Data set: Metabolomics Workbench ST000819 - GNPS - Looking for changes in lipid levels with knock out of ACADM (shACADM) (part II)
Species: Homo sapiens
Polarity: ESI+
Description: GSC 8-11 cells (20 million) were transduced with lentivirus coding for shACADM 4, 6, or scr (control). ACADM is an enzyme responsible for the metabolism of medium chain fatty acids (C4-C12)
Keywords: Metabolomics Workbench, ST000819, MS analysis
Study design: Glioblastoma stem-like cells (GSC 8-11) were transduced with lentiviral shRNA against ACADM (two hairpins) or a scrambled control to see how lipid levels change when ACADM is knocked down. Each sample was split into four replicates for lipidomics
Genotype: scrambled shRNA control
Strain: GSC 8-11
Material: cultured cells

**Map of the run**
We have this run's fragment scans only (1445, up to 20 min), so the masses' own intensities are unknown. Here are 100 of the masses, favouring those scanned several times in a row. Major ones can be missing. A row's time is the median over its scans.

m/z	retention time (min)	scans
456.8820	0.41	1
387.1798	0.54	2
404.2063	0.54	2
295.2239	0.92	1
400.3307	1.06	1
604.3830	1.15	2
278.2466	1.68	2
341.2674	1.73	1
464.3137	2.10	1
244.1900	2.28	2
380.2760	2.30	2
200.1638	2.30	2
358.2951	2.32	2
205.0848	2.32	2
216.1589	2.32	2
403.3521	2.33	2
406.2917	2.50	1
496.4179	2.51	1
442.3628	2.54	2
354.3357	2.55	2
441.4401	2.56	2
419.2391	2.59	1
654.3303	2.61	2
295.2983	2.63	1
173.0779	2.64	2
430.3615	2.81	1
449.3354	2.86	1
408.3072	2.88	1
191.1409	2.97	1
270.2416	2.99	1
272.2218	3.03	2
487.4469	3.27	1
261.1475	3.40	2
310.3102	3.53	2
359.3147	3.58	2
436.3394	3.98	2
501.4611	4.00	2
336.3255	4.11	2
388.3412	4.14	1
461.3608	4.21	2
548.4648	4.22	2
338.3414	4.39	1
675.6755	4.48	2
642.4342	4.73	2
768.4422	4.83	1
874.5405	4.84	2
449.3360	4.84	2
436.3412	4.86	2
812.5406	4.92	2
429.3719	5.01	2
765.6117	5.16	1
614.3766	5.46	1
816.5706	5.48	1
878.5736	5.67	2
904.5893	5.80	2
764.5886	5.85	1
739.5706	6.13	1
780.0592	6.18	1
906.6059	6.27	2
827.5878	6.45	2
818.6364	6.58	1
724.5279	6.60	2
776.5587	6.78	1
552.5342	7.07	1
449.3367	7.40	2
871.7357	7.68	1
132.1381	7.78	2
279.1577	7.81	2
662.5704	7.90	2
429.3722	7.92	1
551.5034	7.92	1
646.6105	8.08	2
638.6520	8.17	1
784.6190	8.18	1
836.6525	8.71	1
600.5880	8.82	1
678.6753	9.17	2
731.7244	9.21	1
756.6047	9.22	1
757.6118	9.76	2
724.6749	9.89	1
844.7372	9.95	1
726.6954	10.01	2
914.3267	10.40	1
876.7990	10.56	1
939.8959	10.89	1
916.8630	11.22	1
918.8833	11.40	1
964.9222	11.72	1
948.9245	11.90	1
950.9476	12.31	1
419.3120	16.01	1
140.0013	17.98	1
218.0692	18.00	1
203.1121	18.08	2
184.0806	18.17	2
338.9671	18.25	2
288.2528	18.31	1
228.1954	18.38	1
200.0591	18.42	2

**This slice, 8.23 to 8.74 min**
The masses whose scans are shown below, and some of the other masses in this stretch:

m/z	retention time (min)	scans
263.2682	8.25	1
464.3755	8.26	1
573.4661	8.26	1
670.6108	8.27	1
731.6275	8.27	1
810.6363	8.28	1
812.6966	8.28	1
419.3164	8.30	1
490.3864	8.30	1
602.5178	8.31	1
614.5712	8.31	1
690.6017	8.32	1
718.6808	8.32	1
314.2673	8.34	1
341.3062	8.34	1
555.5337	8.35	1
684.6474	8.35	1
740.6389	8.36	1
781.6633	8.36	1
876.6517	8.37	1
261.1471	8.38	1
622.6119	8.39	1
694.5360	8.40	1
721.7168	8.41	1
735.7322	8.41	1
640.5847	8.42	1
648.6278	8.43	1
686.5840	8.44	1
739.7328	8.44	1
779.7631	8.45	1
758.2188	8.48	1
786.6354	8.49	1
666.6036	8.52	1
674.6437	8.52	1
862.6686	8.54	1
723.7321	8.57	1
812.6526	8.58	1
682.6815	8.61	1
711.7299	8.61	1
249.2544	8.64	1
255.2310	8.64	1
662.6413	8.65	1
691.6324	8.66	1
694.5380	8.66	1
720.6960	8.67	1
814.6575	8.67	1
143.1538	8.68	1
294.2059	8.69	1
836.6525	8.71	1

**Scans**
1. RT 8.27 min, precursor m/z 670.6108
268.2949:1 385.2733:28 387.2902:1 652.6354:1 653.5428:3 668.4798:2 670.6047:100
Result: Ion formula C42H81NNaO3+; adduct and structure open. This ion alone may not settle the call.

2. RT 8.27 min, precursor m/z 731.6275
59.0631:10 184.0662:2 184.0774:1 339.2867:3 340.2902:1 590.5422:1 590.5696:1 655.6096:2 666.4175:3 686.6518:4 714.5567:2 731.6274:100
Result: Best ion formula, uncertain: C45H83N2O5+. This ion alone may not settle the call.

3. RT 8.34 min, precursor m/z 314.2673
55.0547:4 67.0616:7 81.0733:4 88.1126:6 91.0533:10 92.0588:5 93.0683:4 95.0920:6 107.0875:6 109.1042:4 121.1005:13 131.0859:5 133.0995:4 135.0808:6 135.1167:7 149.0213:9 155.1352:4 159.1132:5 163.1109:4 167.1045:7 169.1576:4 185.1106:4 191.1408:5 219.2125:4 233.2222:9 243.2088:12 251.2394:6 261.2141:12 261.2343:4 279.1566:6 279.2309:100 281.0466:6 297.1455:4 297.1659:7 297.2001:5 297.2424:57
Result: Precursor loses NH3 to 297.2424, H2O + NH3 to 279.2309. Ranked ion formulas (unconfirmed): C18H36NO3+ 0.92. If C18H36NO3+: assigned product ions: 297.2424 C18H33O3+, 279.2309 C18H31O2+, 243.2088 C18H27+, 135.1167 C10H15+, 135.0808 C9H11O+, 131.0859 C10H11+, 121.1005 C9H13+, 91.0533 C7H7+, 88.1126 C5H14N+, 55.0547 C4H7+.

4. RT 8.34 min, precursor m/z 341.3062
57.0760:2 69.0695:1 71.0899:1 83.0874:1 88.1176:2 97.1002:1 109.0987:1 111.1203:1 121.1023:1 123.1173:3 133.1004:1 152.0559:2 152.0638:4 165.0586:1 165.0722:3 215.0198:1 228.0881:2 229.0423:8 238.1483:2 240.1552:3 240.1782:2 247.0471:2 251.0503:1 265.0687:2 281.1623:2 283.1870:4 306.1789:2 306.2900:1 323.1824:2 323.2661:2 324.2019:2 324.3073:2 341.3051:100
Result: Best ion formula, uncertain: C21H41O3+. Possibly formed in the source.

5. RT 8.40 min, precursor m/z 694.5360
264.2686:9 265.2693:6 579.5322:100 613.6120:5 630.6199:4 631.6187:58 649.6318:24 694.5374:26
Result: Reads as inorganic or metal-containing ion. (p = 0.80)

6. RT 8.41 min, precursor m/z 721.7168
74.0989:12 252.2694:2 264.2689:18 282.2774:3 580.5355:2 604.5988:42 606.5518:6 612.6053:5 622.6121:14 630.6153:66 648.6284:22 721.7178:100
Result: Ranked ion formulas (unconfirmed): C46H93N2O3+ 0.33.

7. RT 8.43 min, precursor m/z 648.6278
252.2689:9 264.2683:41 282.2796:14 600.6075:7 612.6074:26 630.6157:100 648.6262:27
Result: ceramide; Cer 18:1;O2/24:1; C42H81NO3; [M+H]+.
Assigned peaks: 252.2689: C17H34N+ | 264.2683: C18H34N+ | 282.2796: C18H36NO+ | 600.6075: C41H78NO+ | 612.6074: C42H78NO+ | 630.6157: C42H80NO2+ | 648.6262: C42H82NO3+ precursor

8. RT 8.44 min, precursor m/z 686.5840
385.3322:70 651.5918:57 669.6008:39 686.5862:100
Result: Comes out with scan 7, and the two masses fit one molecule, C42H81NO3, as [M+H]+ there and [M+K]+ here. That would make the ion C42H81KNO3+.

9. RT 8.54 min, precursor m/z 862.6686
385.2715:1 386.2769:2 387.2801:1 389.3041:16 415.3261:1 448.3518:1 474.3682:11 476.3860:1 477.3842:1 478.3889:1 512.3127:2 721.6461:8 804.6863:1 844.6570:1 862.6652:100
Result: A weak lead: PE O-46:6, C51H92NO7P, [M+H]+. (p = 0.52).
Assigned peaks: 389.3041: C25H41O3+ | 474.3682: C26H53NO4P+ | 476.3860: C26H55NO4P+ | 478.3889: C29H52NO4+ | 512.3127: C27H47NO6P+ | 844.6570: C51H91NO6P+ | 862.6652: C51H93NO7P+ precursor

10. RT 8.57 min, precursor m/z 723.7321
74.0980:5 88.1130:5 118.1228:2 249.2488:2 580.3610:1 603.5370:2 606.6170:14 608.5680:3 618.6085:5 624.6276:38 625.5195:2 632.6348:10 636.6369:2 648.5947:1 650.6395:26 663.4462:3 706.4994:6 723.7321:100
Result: Ranked ion formulas (unconfirmed): C46H95N2O3+ 0.63. The first would be C46H94N2O3 as [M+H]+. If C46H95N2O3+: fragments: 650.6395 C42H84NO3+, 624.6276 C40H82NO3+, 606.6170 C40H80NO2+, 118.1228 C6H16NO+, 88.1130 C5H14N+.

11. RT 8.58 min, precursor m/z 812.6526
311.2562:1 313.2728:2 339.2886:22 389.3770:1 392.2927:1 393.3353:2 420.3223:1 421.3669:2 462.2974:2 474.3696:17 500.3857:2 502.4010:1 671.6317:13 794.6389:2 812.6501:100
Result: A weak lead: PE O-42:3, C47H90NO7P, [M+H]+. (p = 0.56).
Assigned peaks: 311.2562: C19H35O3+ | 313.2728: C19H37O3+ | 339.2886: C21H39O3+ | 393.3353: C25H45O3+ | 420.3223: C22H47NO4P+ | 421.3669: C27H49O3+ | 462.2974: C23H45NO6P+ | 474.3696: C26H53NO4P+ | 500.3857: C28H55NO4P+ | 671.6317: C45H83O3+ | 794.6389: C47H89NO6P+ | 812.6501: C47H91NO7P+ precursor

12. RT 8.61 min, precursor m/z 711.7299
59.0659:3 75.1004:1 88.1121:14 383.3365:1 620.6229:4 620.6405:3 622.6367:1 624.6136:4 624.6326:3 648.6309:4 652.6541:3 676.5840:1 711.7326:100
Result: Precursor loses C3H9N to 652.6541. Fragments with one fitting formula: 88.1121 C5H14N+.

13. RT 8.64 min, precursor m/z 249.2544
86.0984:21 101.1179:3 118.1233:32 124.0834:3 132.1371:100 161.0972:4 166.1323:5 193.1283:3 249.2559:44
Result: Fragments with one fitting formula: 132.1371 C7H18NO+, 118.1233 C6H16NO+.

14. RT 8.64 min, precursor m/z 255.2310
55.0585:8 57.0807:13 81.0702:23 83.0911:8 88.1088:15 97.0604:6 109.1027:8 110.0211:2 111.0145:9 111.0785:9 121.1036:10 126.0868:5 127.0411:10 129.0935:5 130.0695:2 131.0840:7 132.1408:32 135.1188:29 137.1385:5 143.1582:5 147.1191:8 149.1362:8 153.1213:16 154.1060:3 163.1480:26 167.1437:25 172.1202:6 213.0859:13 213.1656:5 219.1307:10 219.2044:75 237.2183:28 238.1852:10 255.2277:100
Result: Fragments with one fitting formula: 167.1437 C11H19O+, 81.0702 C6H9+.

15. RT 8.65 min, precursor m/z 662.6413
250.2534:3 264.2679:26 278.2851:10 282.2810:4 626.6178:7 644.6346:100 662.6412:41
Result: A weak lead: Cer 43:2;O2, C43H83NO3, [M+H]+. (p = 0.57).
Assigned peaks: 264.2679: C18H34N+ | 278.2851: C19H36N+ | 644.6346: C43H82NO2+ | 662.6412: C43H84NO3+ precursor

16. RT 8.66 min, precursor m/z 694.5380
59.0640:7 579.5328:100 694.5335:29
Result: Ranked ion formulas (unconfirmed): C44H72NO5+ 0.14.

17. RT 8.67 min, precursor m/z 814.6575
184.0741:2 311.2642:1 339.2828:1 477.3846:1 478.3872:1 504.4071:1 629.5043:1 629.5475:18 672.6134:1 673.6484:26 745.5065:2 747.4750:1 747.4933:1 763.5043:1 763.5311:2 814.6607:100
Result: Best ion formula, uncertain: C47H91NO7P+. What was isolated is the M+2 isotope of that ion. (p = 0.64)

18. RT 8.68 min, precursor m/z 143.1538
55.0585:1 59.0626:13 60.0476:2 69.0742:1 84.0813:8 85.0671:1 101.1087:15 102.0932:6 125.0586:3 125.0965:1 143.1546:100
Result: Best ion formula, uncertain: C8H19N2+. The call may need more than this one scan.

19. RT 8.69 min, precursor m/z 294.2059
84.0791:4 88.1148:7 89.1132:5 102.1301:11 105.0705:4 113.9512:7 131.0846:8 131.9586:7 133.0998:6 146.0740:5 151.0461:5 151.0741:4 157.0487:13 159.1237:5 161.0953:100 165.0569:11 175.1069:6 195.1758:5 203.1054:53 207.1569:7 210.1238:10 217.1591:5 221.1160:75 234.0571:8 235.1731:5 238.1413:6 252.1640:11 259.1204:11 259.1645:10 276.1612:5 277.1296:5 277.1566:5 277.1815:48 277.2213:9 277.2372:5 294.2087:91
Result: Ranked ion formulas (unconfirmed): C17H28NO3+ 0.74. If C17H28NO3+: assigned ions: 277.1815 C17H25O3+, 221.1160 C13H17O3+, 217.1591 C15H21O+, 161.0953 C11H13O+, 151.0741 C9H11O2+, 131.0846 C10H11+, 105.0705 C8H9+.

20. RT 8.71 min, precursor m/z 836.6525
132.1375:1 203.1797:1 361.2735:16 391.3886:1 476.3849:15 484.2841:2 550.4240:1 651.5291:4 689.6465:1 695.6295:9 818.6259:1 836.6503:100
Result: A weak lead: PE O-44:5, C49H90NO7P, [M+H]+. (p = 0.55).
Assigned peaks: 361.2735: C23H37O3+ | 476.3849: C26H55NO4P+ | 484.2841: C25H43NO6P+ | 550.4240: C29H61NO6P+ | 651.5291: C36H76O7P+ | 695.6295: C47H83O3+ | 836.6503: C49H91NO7P+ precursor

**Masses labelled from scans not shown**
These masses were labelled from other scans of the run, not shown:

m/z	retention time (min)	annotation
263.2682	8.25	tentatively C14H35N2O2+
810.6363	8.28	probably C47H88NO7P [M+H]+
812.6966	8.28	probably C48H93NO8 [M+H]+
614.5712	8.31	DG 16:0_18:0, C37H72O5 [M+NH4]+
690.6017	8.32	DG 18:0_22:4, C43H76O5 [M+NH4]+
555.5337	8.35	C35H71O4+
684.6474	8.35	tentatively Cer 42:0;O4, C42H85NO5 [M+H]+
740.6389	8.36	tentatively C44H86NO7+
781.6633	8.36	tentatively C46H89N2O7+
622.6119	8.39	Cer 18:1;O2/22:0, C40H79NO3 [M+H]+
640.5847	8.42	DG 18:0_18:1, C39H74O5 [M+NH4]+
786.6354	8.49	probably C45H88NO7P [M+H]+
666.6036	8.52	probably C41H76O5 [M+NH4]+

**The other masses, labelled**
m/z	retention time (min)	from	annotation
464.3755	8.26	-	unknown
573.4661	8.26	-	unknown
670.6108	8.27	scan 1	probably C42H81NNaO3+
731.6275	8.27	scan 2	tentatively C45H83N2O5+
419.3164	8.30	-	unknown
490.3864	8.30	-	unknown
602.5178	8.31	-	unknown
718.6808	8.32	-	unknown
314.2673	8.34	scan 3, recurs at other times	unknown (perhaps background, or a peak's tail)
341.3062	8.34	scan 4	tentatively C21H41O3+
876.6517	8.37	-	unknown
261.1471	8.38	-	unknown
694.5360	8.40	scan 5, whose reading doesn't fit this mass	unknown
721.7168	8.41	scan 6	unknown
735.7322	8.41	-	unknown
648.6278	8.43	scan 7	Cer 18:1;O2/24:1, C42H81NO3 [M+H]+
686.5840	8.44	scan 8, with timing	probably [M+K]+ of the molecule that gives 648.6278 (Cer 18:1;O2/24:1)
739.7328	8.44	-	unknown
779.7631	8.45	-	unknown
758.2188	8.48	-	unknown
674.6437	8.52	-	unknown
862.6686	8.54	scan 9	tentatively PE O-46:6, C51H92NO7P [M+H]+
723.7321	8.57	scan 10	unknown
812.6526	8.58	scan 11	tentatively PE O-42:3, C47H90NO7P [M+H]+
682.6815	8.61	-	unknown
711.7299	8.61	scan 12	unknown
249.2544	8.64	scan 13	unknown
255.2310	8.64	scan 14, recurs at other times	unknown (perhaps background, or a peak's tail)
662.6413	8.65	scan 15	tentatively Cer 43:2;O2, C43H83NO3 [M+H]+
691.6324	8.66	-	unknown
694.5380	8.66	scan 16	unknown
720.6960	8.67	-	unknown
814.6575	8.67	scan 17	perhaps an isotope peak of C47H91NO7P+
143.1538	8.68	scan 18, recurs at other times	tentatively C8H19N2+ (perhaps background, or a peak's tail)
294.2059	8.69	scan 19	unknown
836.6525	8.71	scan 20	tentatively PE O-44:5, C49H90NO7P [M+H]+

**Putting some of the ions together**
- At 8.43 min, 2 masses probably come from one molecule, Cer 18:1;O2/24:1 (C42H81NO3): 648.6278 [M+H]+ and 686.5840 [M+K]+.